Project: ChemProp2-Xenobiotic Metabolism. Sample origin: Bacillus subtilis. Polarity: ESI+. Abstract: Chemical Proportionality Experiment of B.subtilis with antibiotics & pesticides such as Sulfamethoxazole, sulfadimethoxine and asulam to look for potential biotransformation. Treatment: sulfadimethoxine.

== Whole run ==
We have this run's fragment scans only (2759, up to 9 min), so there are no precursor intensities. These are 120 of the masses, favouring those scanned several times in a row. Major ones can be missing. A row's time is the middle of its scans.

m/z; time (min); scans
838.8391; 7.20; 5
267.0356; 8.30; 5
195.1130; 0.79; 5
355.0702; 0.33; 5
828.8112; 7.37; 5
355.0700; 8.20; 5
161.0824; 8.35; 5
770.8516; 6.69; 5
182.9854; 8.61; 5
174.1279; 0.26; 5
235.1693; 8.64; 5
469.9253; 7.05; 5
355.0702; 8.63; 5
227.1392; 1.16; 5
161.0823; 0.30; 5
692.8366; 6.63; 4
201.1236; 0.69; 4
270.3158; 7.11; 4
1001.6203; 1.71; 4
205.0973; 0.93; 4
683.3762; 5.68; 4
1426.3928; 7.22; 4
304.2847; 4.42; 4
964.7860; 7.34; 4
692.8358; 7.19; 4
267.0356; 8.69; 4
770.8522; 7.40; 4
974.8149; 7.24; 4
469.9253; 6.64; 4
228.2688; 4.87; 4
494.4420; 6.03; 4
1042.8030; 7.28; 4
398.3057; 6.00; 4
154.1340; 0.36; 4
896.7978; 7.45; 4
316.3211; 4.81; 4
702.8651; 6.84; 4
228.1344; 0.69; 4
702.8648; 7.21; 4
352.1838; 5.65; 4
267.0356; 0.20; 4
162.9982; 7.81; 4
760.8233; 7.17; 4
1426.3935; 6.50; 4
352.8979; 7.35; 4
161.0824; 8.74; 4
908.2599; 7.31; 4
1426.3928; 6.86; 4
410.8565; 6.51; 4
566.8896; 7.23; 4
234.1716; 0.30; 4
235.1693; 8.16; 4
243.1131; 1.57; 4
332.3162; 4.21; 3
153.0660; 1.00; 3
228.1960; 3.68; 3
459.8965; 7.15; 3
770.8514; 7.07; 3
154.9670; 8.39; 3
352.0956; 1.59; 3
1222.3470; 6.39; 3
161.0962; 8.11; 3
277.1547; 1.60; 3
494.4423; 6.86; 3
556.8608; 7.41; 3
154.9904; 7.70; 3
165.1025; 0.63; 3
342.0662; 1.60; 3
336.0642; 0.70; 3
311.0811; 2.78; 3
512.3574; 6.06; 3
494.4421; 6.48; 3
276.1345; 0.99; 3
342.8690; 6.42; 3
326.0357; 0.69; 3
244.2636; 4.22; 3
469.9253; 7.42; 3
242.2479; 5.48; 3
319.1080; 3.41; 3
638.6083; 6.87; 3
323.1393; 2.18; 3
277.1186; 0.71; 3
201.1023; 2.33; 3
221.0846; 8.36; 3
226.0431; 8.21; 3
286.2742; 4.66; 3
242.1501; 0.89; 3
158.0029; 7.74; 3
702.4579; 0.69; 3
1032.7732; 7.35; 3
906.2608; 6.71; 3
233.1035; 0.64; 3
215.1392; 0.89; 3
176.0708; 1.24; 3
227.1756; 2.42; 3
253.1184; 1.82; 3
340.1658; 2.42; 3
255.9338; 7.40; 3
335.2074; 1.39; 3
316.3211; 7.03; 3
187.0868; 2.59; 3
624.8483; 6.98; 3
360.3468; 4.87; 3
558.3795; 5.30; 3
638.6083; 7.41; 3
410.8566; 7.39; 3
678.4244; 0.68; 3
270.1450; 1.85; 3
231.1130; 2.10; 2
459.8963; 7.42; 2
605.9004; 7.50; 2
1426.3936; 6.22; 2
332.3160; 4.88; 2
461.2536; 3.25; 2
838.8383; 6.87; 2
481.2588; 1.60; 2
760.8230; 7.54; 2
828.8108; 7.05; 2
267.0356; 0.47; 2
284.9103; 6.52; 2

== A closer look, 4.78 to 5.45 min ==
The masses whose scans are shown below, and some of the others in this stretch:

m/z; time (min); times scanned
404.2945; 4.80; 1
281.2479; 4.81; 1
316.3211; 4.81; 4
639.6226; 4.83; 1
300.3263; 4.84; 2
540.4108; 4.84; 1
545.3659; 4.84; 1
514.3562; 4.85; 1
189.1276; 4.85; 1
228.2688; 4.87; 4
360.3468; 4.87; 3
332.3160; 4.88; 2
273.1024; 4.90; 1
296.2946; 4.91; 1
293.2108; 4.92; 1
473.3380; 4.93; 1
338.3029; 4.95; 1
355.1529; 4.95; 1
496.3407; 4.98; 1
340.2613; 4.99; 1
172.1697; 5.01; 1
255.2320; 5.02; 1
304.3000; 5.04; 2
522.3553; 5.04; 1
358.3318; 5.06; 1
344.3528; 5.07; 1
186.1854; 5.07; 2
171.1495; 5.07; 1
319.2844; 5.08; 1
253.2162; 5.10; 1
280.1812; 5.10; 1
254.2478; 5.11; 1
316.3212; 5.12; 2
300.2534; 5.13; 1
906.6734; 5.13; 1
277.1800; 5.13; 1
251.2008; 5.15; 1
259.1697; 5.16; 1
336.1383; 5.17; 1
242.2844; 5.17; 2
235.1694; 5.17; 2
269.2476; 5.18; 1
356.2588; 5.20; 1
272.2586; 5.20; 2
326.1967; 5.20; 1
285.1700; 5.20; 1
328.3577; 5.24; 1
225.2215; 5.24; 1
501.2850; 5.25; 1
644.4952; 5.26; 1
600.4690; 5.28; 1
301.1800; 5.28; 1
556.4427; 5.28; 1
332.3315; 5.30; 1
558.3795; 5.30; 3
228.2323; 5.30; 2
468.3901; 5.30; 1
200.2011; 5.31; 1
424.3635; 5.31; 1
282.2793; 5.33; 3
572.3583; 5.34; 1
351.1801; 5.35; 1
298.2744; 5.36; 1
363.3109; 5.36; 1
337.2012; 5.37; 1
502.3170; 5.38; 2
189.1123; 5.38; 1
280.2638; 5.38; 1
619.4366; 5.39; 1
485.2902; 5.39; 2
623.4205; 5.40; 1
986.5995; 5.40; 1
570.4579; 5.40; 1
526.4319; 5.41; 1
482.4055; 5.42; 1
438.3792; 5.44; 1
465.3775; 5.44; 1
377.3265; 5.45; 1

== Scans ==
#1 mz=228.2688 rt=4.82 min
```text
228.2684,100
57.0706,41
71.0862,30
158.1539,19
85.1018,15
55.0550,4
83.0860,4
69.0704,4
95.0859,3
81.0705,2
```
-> The ion is C15H34N+. Likely class: Organonitrogen compounds.
Assigned peaks: 228.2684 C15H34N+ (precursor); 85.1018 C6H13+; 83.0860 C6H11+; 71.0862 C5H11+; 69.0704 C5H9+; 57.0706 C4H9+; 55.0550 C4H7+

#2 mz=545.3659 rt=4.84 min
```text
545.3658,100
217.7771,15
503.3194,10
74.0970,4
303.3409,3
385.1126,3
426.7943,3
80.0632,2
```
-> The ion is C27H54NaO9+. This ion alone may not settle the call.

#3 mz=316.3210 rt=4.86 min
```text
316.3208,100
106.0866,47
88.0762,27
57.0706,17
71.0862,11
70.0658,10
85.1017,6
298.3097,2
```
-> The ion is C19H42NO2+.
Assigned peaks: 316.3208 C19H42NO2+ (precursor); 85.1017 C6H13+; 71.0862 C5H11+; 57.0706 C4H9+

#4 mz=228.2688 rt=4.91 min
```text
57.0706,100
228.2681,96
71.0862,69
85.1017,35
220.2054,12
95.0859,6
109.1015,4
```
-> The ion is C15H34N+.
Assigned peaks: 228.2681 C15H34N+ (precursor); 85.1017 C6H13+; 71.0862 C5H11+; 57.0706 C4H9+

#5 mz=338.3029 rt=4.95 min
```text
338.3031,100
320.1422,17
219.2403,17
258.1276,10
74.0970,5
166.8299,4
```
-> The ion is C19H41NNaO2+. This ion alone may not settle the call.

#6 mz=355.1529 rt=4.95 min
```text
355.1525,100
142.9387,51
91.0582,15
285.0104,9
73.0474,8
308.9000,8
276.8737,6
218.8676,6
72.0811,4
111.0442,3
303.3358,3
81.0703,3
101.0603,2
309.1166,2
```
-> By mass alone: 111.0442 C6H7O2+, 72.0811 C4H10N+.

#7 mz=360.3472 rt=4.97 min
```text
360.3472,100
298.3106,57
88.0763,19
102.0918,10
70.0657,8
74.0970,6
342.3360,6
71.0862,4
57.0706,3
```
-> Ion C21H46NO3+, likely [M+H]+ of C21H45NO3; structure open. Likely class: Organonitrogen compounds.
Chance of each structure for C21H45NO3 [M+H]+: CCCCCCCCCCCCCCCN(CCO)CCOCCO (in silico) 0.22; none of these 0.78
Assigned peaks: 360.3472 C21H46NO3+ (precursor); 298.3106 C19H40NO+ loss of C2H6O2; 102.0918 C5H12NO+; 88.0763 C4H10NO+; 74.0970 C4H12N+; 71.0862 C5H11+; 70.0657 C4H8N+; 57.0706 C4H9+

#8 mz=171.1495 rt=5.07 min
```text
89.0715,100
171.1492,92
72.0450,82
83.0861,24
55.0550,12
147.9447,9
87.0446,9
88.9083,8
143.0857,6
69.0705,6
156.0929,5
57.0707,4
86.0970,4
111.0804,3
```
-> Ion C9H19N2O+, likely [M+H]+ of C9H18N2O; structure open.
Chance of each structure for C9H18N2O [M+H]+: 3-Cyclohexyl-1,1-dimethylurea, CN(C)C(=O)NC1CCCCC1 0.23; none of these 0.77
Assigned peaks: 171.1492 C9H19N2O+ (precursor); 89.0715 C3H9N2O+ loss of C6H10; 83.0861 C6H11+ loss of C3H8N2O; 72.0450 C3H6NO+ loss of C6H13N; 69.0705 C5H9+; 57.0707 C4H9+; 55.0550 C4H7+

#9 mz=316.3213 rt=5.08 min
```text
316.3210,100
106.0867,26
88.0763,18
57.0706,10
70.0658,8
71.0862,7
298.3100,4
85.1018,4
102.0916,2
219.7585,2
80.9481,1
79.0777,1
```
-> The ion is C19H42NO2+.
Assigned peaks: 316.3210 C19H42NO2+ (precursor); 85.1018 C6H13+; 71.0862 C5H11+; 57.0706 C4H9+

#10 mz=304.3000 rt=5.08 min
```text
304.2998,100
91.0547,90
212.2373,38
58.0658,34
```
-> Benzododecinium, CCCCCCCCCCCC[N+](C)(C)Cc1ccccc1 or a close isomer (C21H38N, [M]+).
Assigned peaks: 304.2998 C21H38N+ (precursor); 212.2373 C14H30N+ loss of C7H8; 91.0547 C7H7+; 58.0658 C3H8N+

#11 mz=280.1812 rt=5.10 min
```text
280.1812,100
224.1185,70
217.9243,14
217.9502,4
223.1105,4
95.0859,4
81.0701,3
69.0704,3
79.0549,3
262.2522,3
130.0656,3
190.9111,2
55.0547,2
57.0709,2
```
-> The ion is C18H22N3+.
Assigned peaks: 280.1812 C18H22N3+ (precursor); 224.1185 C14H14N3+ loss of C4H8; 95.0859 C7H11+; 81.0701 C6H9+; 69.0704 C5H9+

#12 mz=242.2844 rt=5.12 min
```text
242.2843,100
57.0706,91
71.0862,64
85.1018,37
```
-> The ion is C16H36N+. Likely class: Organonitrogen compounds.
Assigned peaks: 242.2843 C16H36N+ (precursor); 85.1018 C6H13+; 71.0862 C5H11+; 57.0706 C4H9+

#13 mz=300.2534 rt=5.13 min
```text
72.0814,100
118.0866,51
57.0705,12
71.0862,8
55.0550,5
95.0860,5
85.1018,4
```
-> Ion C17H34NO3+, likely [M+H]+ of C17H33NO3; structure open.
Chance of each structure for C17H33NO3 [M+H]+: 2-(dodecanoylamino)pentanoic acid, CCCCCCCCCCCC(=O)NC(CCC)C(=O)O 0.23; Val-C12:0, CCCCCCCCCCCC(=O)NC(C(=O)O)C(C)C 0.13; none of these 0.64
Assigned peaks: 118.0866 C5H12NO2+; 95.0860 C7H11+; 85.1018 C6H13+; 72.0814 C4H10N+; 71.0862 C5H11+; 57.0705 C4H9+; 55.0550 C4H7+

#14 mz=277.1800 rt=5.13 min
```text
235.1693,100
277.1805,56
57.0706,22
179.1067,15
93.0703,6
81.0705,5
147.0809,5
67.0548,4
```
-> The ion is C17H25O3+.
Assigned peaks: 277.1805 C17H25O3+ (precursor); 235.1693 C15H23O2+ loss of C2H2O; 179.1067 C11H15O2+ loss of C6H10O; 147.0809 C10H11O+; 93.0703 C7H9+; 81.0705 C6H9+; 57.0706 C4H9+

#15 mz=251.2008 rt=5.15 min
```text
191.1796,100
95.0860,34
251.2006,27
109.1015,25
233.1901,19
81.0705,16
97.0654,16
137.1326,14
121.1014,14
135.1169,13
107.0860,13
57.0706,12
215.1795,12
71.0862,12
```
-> The ion is C16H27O2+.
Assigned peaks: 251.2006 C16H27O2+ (precursor); 233.1901 C16H25O+ loss of H2O; 215.1795 C16H23+ loss of 2 H2O; 191.1796 C14H23+ loss of C2H4O2; 137.1326 C10H17+; 135.1169 C10H15+; 121.1014 C9H13+; 109.1015 C8H13+; 107.0860 C8H11+; 97.0654 C6H9O+; 95.0860 C7H11+; 81.0705 C6H9+; 71.0862 C5H11+; 57.0706 C4H9+

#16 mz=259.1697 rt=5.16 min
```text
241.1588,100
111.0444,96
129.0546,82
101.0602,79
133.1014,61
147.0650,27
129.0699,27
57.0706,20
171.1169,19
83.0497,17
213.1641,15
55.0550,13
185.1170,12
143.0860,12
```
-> The ion is C17H23O2+.
Chance of each structure for C17H22O2 [M+H]+: Cicutoxin, CCCC(O)C=CC=CC=CC#CC#CCCCO 0.07; none of these 0.93
Assigned peaks: 241.1588 C17H21O+ loss of H2O; 213.1641 C16H21+ loss of CH2O2; 171.1169 C13H15+ loss of C4H8O2; 143.0860 C11H11+; 133.1014 C10H13+; 129.0699 C10H9+; 111.0444 C6H7O2+; 101.0602 C5H9O2+; 83.0497 C5H7O+; 57.0706 C4H9+; 55.0550 C4H7+

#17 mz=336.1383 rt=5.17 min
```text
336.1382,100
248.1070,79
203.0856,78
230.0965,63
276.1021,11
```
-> Ion C24H18NO+, likely [M+H]+ of C24H17NO; structure open.
Chance of each structure for C24H17NO [M+H]+: (4,6-diphenyl-2-pyridinyl)-phenylmethanone, O=C(c1ccccc1)c1cc(-c2ccccc2)cc(-c2ccccc2)n1 0.21; (3,5-diphenyl-2-pyridinyl)-phenylmethanone, O=C(c1ccccc1)c1ncc(-c2ccccc2)cc1-c1ccccc1 0.08; O=C(c1ccccc1)c1cc(-c2ccccc2)c(-c2ccccc2)cn1 (in silico) 0.04; none of these 0.67
Assigned peaks: 336.1382 C24H18NO+ (precursor); 248.1070 C17H14NO+ loss of C7H4; 230.0965 C17H12N+; 203.0856 C16H11+

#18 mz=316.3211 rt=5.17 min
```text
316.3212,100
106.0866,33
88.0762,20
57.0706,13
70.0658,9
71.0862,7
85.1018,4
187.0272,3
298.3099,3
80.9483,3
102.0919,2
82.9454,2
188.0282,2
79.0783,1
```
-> The ion is C19H42NO2+.
Assigned peaks: 316.3212 C19H42NO2+ (precursor); 85.1018 C6H13+; 71.0862 C5H11+; 57.0706 C4H9+

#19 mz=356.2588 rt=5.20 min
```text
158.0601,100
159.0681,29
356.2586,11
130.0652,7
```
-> Ion C23H34NO2+, likely [M+H]+ of C23H33NO2; structure open.
Assigned peaks: 356.2586 C23H34NO2+ (precursor); 159.0681 C10H9NO+•; 158.0601 C10H8NO+; 130.0652 C9H8N+

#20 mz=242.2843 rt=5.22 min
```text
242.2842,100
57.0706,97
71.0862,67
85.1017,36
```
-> The ion is C16H36N+.
Assigned peaks: 242.2842 C16H36N+ (precursor); 85.1017 C6H13+; 71.0862 C5H11+; 57.0706 C4H9+

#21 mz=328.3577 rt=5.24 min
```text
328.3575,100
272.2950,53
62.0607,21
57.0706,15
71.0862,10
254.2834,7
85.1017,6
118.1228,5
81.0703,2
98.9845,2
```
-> Ion C21H46NO+, likely [M+H]+ of C21H45NO; structure open.
Assigned peaks: 328.3575 C21H46NO+ (precursor); 272.2950 C17H38NO+ loss of C4H8; 118.1228 C6H16NO+; 85.1017 C6H13+; 71.0862 C5H11+; 62.0607 C2H8NO+; 57.0706 C4H9+

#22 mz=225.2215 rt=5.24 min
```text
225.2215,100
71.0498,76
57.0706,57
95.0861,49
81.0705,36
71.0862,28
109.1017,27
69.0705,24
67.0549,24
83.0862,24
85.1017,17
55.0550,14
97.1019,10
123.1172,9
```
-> The ion is C15H29O+.
Chance of each structure: pentadec-2-en-4-one, CC=CC(=O)CCCCCCCCCCC as [M+H]+ 0.08; 2-hydroxypentadecan-4-one, CCCCCCCCCCCC(=O)CC(C)O as [M+H-H2O]+ 0.04; 1-hydroxypentadecan-4-one, CCCCCCCCCCCC(=O)CCCO as [M+H-H2O]+ 0.03; pentadec-3-en-2-one, CCCCCCCCCCCC=CC(C)=O as [M+H]+ 0.03; none of these 0.82
Assigned peaks: 225.2215 C15H29O+ (precursor); 123.1172 C9H15+; 109.1017 C8H13+; 97.1019 C7H13+; 95.0861 C7H11+; 85.1017 C6H13+; 83.0862 C6H11+; 81.0705 C6H9+; 71.0862 C5H11+; 71.0498 C4H7O+; 69.0705 C5H9+; 67.0549 C5H7+; 57.0706 C4H9+; 55.0550 C4H7+

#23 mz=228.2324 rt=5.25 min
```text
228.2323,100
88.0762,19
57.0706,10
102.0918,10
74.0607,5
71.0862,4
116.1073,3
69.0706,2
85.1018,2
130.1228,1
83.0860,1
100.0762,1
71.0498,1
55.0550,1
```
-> Tetradecanamide, CCCCCCCCCCCCCC(N)=O or a close isomer (C14H29NO, [M+H]+).
Assigned peaks: 228.2323 C14H30NO+ (precursor); 130.1228 C7H16NO+ loss of C7H14; 116.1073 C6H14NO+; 102.0918 C5H12NO+; 100.0762 C5H10NO+; 88.0762 C4H10NO+; 85.1018 C6H13+; 83.0860 C6H11+; 74.0607 C3H8NO+; 71.0862 C5H11+; 71.0498 C4H7O+; 69.0706 C5H9+; 57.0706 C4H9+; 55.0550 C4H7+

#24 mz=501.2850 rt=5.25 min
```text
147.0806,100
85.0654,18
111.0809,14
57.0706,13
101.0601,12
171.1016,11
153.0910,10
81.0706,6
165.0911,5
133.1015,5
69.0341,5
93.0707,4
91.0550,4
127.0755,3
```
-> Tentative formulas, best first: C29H41O7+ 0.83. If C29H41O7+: assigned ions: 171.1016 C9H15O3+, 165.0911 C10H13O2+, 153.0910 C9H13O2+, 147.0806 C10H11O+, 133.1015 C10H13+, 111.0809 C7H11O+, 101.0601 C5H9O2+, 85.0654 C5H9O+, 81.0706 C6H9+, 69.0341 C4H5O+, 57.0706 C4H9+.

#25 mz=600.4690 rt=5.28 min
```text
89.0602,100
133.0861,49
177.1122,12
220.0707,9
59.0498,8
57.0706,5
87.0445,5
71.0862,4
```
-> Level 3: C30H62O10 | [M+NH4]+ | Polidocanol or isomer | CCCCCCCCCCCCOCCOCCOCCOCCOCCOCCOCCOCCOCCO The spectrum does not place double bonds or branches.
Assigned peaks: 177.1122 C8H17O4+; 133.0861 C6H13O3+; 89.0602 C4H9O2+; 71.0862 C5H11+; 57.0706 C4H9+

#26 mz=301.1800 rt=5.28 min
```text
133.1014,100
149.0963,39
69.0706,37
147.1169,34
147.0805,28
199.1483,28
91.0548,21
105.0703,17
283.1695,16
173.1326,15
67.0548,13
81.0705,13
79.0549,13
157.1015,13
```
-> The ion is C19H25O3+.
Assigned peaks: 283.1695 C19H23O2+ loss of H2O; 199.1483 C15H19+; 173.1326 C13H17+; 157.1015 C12H13+; 149.0963 C10H13O+; 147.1169 C11H15+; 147.0805 C10H11O+; 133.1014 C10H13+; 105.0703 C8H9+; 91.0548 C7H7+; 81.0705 C6H9+; 79.0549 C6H7+; 69.0706 C5H9+; 67.0548 C5H7+

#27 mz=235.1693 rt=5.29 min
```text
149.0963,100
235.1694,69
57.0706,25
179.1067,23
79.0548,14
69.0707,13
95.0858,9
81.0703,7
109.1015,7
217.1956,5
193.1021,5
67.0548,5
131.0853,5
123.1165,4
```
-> Ion C15H23O2+, likely [M+H]+ of C15H22O2; structure open.
Assigned peaks: 235.1694 C15H23O2+ (precursor); 179.1067 C11H15O2+ loss of C4H8; 149.0963 C10H13O+ loss of C5H10O; 131.0853 C10H11+; 109.1015 C8H13+; 95.0858 C7H11+; 81.0703 C6H9+; 79.0548 C6H7+; 69.0707 C5H9+; 67.0548 C5H7+; 57.0706 C4H9+

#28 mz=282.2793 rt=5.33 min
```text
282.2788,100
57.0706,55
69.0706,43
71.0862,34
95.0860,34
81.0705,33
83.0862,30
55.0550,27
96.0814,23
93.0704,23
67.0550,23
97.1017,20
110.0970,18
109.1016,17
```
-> The ion is C18H36NO+.
Assigned peaks: 282.2788 C18H36NO+ (precursor); 110.0970 C7H12N+; 109.1016 C8H13+; 97.1017 C7H13+; 96.0814 C6H10N+; 95.0860 C7H11+; 93.0704 C7H9+; 83.0862 C6H11+; 81.0705 C6H9+; 71.0862 C5H11+; 69.0706 C5H9+; 67.0550 C5H7+; 57.0706 C4H9+; 55.0550 C4H7+

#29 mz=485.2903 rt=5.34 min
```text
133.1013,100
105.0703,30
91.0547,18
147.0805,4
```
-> C29H40O6, [M+H]+: CCCc1ccc(C2OC(C(O)CO)C3OC(c4ccc(CCC)cc4)OC(CCC)C3O2)cc1 or an isomer (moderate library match).
Assigned peaks: 147.0805 C10H11O+; 133.1013 C10H13+; 105.0703 C8H9+; 91.0547 C7H7+

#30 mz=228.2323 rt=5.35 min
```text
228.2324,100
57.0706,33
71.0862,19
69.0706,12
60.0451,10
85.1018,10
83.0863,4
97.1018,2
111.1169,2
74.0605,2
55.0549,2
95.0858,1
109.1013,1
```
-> Ion C14H30NO+, likely [M+H]+ of C14H29NO; structure open.
Chance of each structure for C14H29NO [M+H]+: N-dodecylacetamide, CCCCCCCCCCCCNC(C)=O 0.12; Tetradecanamide, CCCCCCCCCCCCCC(N)=O 0.03; none of these 0.85
Assigned peaks: 228.2324 C14H30NO+ (precursor); 111.1169 C8H15+; 97.1018 C7H13+; 85.1018 C6H13+; 83.0863 C6H11+; 74.0605 C3H8NO+; 71.0862 C5H11+; 69.0706 C5H9+; 60.0451 C2H6NO+; 57.0706 C4H9+; 55.0549 C4H7+

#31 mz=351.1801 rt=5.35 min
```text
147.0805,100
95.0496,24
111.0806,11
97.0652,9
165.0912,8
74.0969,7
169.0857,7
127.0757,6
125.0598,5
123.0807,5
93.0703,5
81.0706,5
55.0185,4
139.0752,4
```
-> The ion is C19H27O6+.
Assigned peaks: 169.0857 C9H13O3+; 165.0912 C10H13O2+; 147.0805 C10H11O+; 139.0752 C8H11O2+; 127.0757 C7H11O2+; 125.0598 C7H9O2+; 123.0807 C8H11O+; 111.0806 C7H11O+; 97.0652 C6H9O+; 95.0496 C6H7O+; 93.0703 C7H9+; 81.0706 C6H9+; 55.0185 C3H3O+

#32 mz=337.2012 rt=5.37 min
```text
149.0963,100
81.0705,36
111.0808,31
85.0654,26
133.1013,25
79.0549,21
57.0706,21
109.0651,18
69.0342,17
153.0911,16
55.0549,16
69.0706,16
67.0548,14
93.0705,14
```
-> Ion C19H29O5+, likely [M+H]+ of C19H28O5; structure open.
Assigned peaks: 153.0911 C9H13O2+; 149.0963 C10H13O+; 133.1013 C10H13+; 111.0808 C7H11O+; 109.0651 C7H9O+; 93.0705 C7H9+; 85.0654 C5H9O+; 81.0705 C6H9+; 79.0549 C6H7+; 69.0706 C5H9+; 69.0342 C4H5O+; 67.0548 C5H7+; 57.0706 C4H9+; 55.0549 C4H7+

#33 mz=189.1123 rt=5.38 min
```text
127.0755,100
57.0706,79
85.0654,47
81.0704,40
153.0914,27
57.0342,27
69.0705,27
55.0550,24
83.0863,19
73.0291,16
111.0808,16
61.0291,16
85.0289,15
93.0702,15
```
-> The ion is C9H17O4+. May be an in-source fragment.
Assigned peaks: 153.0914 C9H13O2+ loss of 2 H2O; 127.0755 C7H11O2+ loss of C2H6O2; 111.0808 C7H11O+ loss of C2H6O3; 93.0702 C7H9+; 85.0654 C5H9O+; 85.0289 C4H5O2+; 83.0863 C6H11+; 81.0704 C6H9+; 73.0291 C3H5O2+; 69.0705 C5H9+; 61.0291 C2H5O2+; 57.0706 C4H9+; 57.0342 C3H5O+; 55.0550 C4H7+

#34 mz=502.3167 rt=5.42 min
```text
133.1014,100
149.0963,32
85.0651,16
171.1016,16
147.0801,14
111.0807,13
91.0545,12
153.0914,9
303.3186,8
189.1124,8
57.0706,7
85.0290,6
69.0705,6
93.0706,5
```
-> Comes out with scan 29, and the two masses fit one molecule, C29H40O6, as [M+H]+ there and [M+NH4]+ here. That would make the ion C29H44NO6+.
Assigned peaks: 189.1124 C9H17O4+; 171.1016 C9H15O3+; 153.0914 C9H13O2+; 149.0963 C10H13O+; 147.0801 C10H11O+; 133.1014 C10H13+; 111.0807 C7H11O+; 93.0706 C7H9+; 91.0545 C7H7+; 85.0651 C5H9O+; 85.0290 C4H5O2+; 69.0705 C5H9+; 57.0706 C4H9+

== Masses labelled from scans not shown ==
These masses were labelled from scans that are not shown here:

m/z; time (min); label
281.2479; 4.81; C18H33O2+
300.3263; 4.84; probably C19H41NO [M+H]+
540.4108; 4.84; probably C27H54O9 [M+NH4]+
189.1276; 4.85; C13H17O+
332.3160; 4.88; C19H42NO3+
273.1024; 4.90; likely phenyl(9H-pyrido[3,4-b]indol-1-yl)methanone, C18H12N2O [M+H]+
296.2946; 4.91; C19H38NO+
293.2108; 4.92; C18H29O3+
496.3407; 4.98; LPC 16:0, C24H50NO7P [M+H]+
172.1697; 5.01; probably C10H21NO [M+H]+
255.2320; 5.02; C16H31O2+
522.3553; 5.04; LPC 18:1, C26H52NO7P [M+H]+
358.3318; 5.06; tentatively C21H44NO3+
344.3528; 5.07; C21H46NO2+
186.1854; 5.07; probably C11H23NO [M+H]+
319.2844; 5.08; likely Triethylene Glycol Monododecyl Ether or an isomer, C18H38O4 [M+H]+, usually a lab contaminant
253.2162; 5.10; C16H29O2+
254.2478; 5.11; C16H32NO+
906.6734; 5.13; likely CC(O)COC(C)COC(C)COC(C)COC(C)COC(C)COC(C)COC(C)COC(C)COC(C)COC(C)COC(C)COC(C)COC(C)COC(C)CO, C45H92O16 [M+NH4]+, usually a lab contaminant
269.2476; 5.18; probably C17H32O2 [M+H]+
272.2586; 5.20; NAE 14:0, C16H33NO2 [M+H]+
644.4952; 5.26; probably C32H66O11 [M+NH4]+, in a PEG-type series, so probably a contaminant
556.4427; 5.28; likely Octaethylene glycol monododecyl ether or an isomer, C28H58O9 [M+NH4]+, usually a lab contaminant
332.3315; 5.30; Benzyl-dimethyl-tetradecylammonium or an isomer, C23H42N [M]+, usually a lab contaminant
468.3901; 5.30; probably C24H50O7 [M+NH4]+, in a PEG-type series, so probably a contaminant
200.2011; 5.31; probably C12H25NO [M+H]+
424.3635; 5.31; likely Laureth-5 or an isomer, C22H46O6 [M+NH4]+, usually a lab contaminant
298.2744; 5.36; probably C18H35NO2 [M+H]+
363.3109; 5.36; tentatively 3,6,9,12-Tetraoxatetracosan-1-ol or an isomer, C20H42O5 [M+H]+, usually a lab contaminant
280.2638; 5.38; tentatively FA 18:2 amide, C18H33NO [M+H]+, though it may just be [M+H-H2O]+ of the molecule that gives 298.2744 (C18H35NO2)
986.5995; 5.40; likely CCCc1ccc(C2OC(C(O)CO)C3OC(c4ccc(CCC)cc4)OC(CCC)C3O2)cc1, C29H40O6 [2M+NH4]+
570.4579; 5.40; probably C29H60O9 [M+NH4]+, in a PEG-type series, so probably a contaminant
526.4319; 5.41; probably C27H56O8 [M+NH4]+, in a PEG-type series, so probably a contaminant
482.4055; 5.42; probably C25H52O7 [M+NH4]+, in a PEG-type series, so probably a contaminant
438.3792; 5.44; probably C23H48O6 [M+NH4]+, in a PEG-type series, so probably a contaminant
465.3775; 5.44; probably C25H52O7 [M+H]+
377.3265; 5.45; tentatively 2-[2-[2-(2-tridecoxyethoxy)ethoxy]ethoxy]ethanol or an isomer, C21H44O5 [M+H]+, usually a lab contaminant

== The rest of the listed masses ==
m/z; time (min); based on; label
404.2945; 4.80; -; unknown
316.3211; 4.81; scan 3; C19H42NO2+
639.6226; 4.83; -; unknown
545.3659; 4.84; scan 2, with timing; probably [M+Na]+ of the molecule that gives 540.4108 (C27H54O9)
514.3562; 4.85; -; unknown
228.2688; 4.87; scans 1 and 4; C15H34N+
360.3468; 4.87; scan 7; probably C21H45NO3 [M+H]+
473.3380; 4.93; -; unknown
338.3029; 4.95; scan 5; probably C19H41NNaO2+
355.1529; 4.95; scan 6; unknown
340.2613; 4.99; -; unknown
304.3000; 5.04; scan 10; Benzododecinium or an isomer, C21H38N [M]+, usually a lab contaminant
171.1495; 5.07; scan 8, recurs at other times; probably C9H18N2O [M+H]+ (perhaps background, or a peak's tail)
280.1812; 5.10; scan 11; C18H22N3+
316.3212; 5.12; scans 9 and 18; C19H42NO2+
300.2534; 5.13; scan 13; probably C17H33NO3 [M+H]+
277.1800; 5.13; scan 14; C17H25O3+
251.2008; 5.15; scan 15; C16H27O2+
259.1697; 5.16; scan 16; C17H23O2+
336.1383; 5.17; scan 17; probably C24H17NO [M+H]+
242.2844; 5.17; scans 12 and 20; C16H36N+
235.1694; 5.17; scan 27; probably C15H22O2 [M+H]+
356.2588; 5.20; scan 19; probably C23H33NO2 [M+H]+
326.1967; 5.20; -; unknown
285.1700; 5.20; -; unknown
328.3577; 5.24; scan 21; probably C21H45NO [M+H]+
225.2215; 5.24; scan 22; C15H29O+
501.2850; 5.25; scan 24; unknown
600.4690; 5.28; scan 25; tentatively Polidocanol or an isomer, C30H62O10 [M+NH4]+, usually a lab contaminant
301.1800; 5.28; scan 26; C19H25O3+
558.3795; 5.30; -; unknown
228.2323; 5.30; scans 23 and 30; Tetradecanamide or an isomer, C14H29NO [M+H]+, usually a lab contaminant
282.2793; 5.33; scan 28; C18H36NO+
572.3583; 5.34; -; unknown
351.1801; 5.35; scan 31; C19H27O6+
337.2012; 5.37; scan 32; probably C19H28O5 [M+H]+
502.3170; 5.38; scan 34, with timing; probably [M+NH4]+ of the molecule that gives 986.5995 (C29H40O6)
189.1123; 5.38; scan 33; C9H17O4+
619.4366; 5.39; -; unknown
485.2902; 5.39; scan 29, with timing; probably [M+H]+ of the molecule that gives 986.5995 (C29H40O6)
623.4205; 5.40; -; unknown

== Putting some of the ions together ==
- At 4.84 min, 2 masses probably come from one molecule, C27H54O9: 540.4108 [M+NH4]+ and 545.3659 [M+Na]+.
- At 5.40 min, 3 masses probably come from one molecule, likely CCCc1ccc(C2OC(C(O)CO)C3OC(c4ccc(CCC)cc4)OC(CCC)C3O2)cc1 (C29H40O6): 986.5995 [2M+NH4]+, 485.2902 [M+H]+ and 502.3170 [M+NH4]+.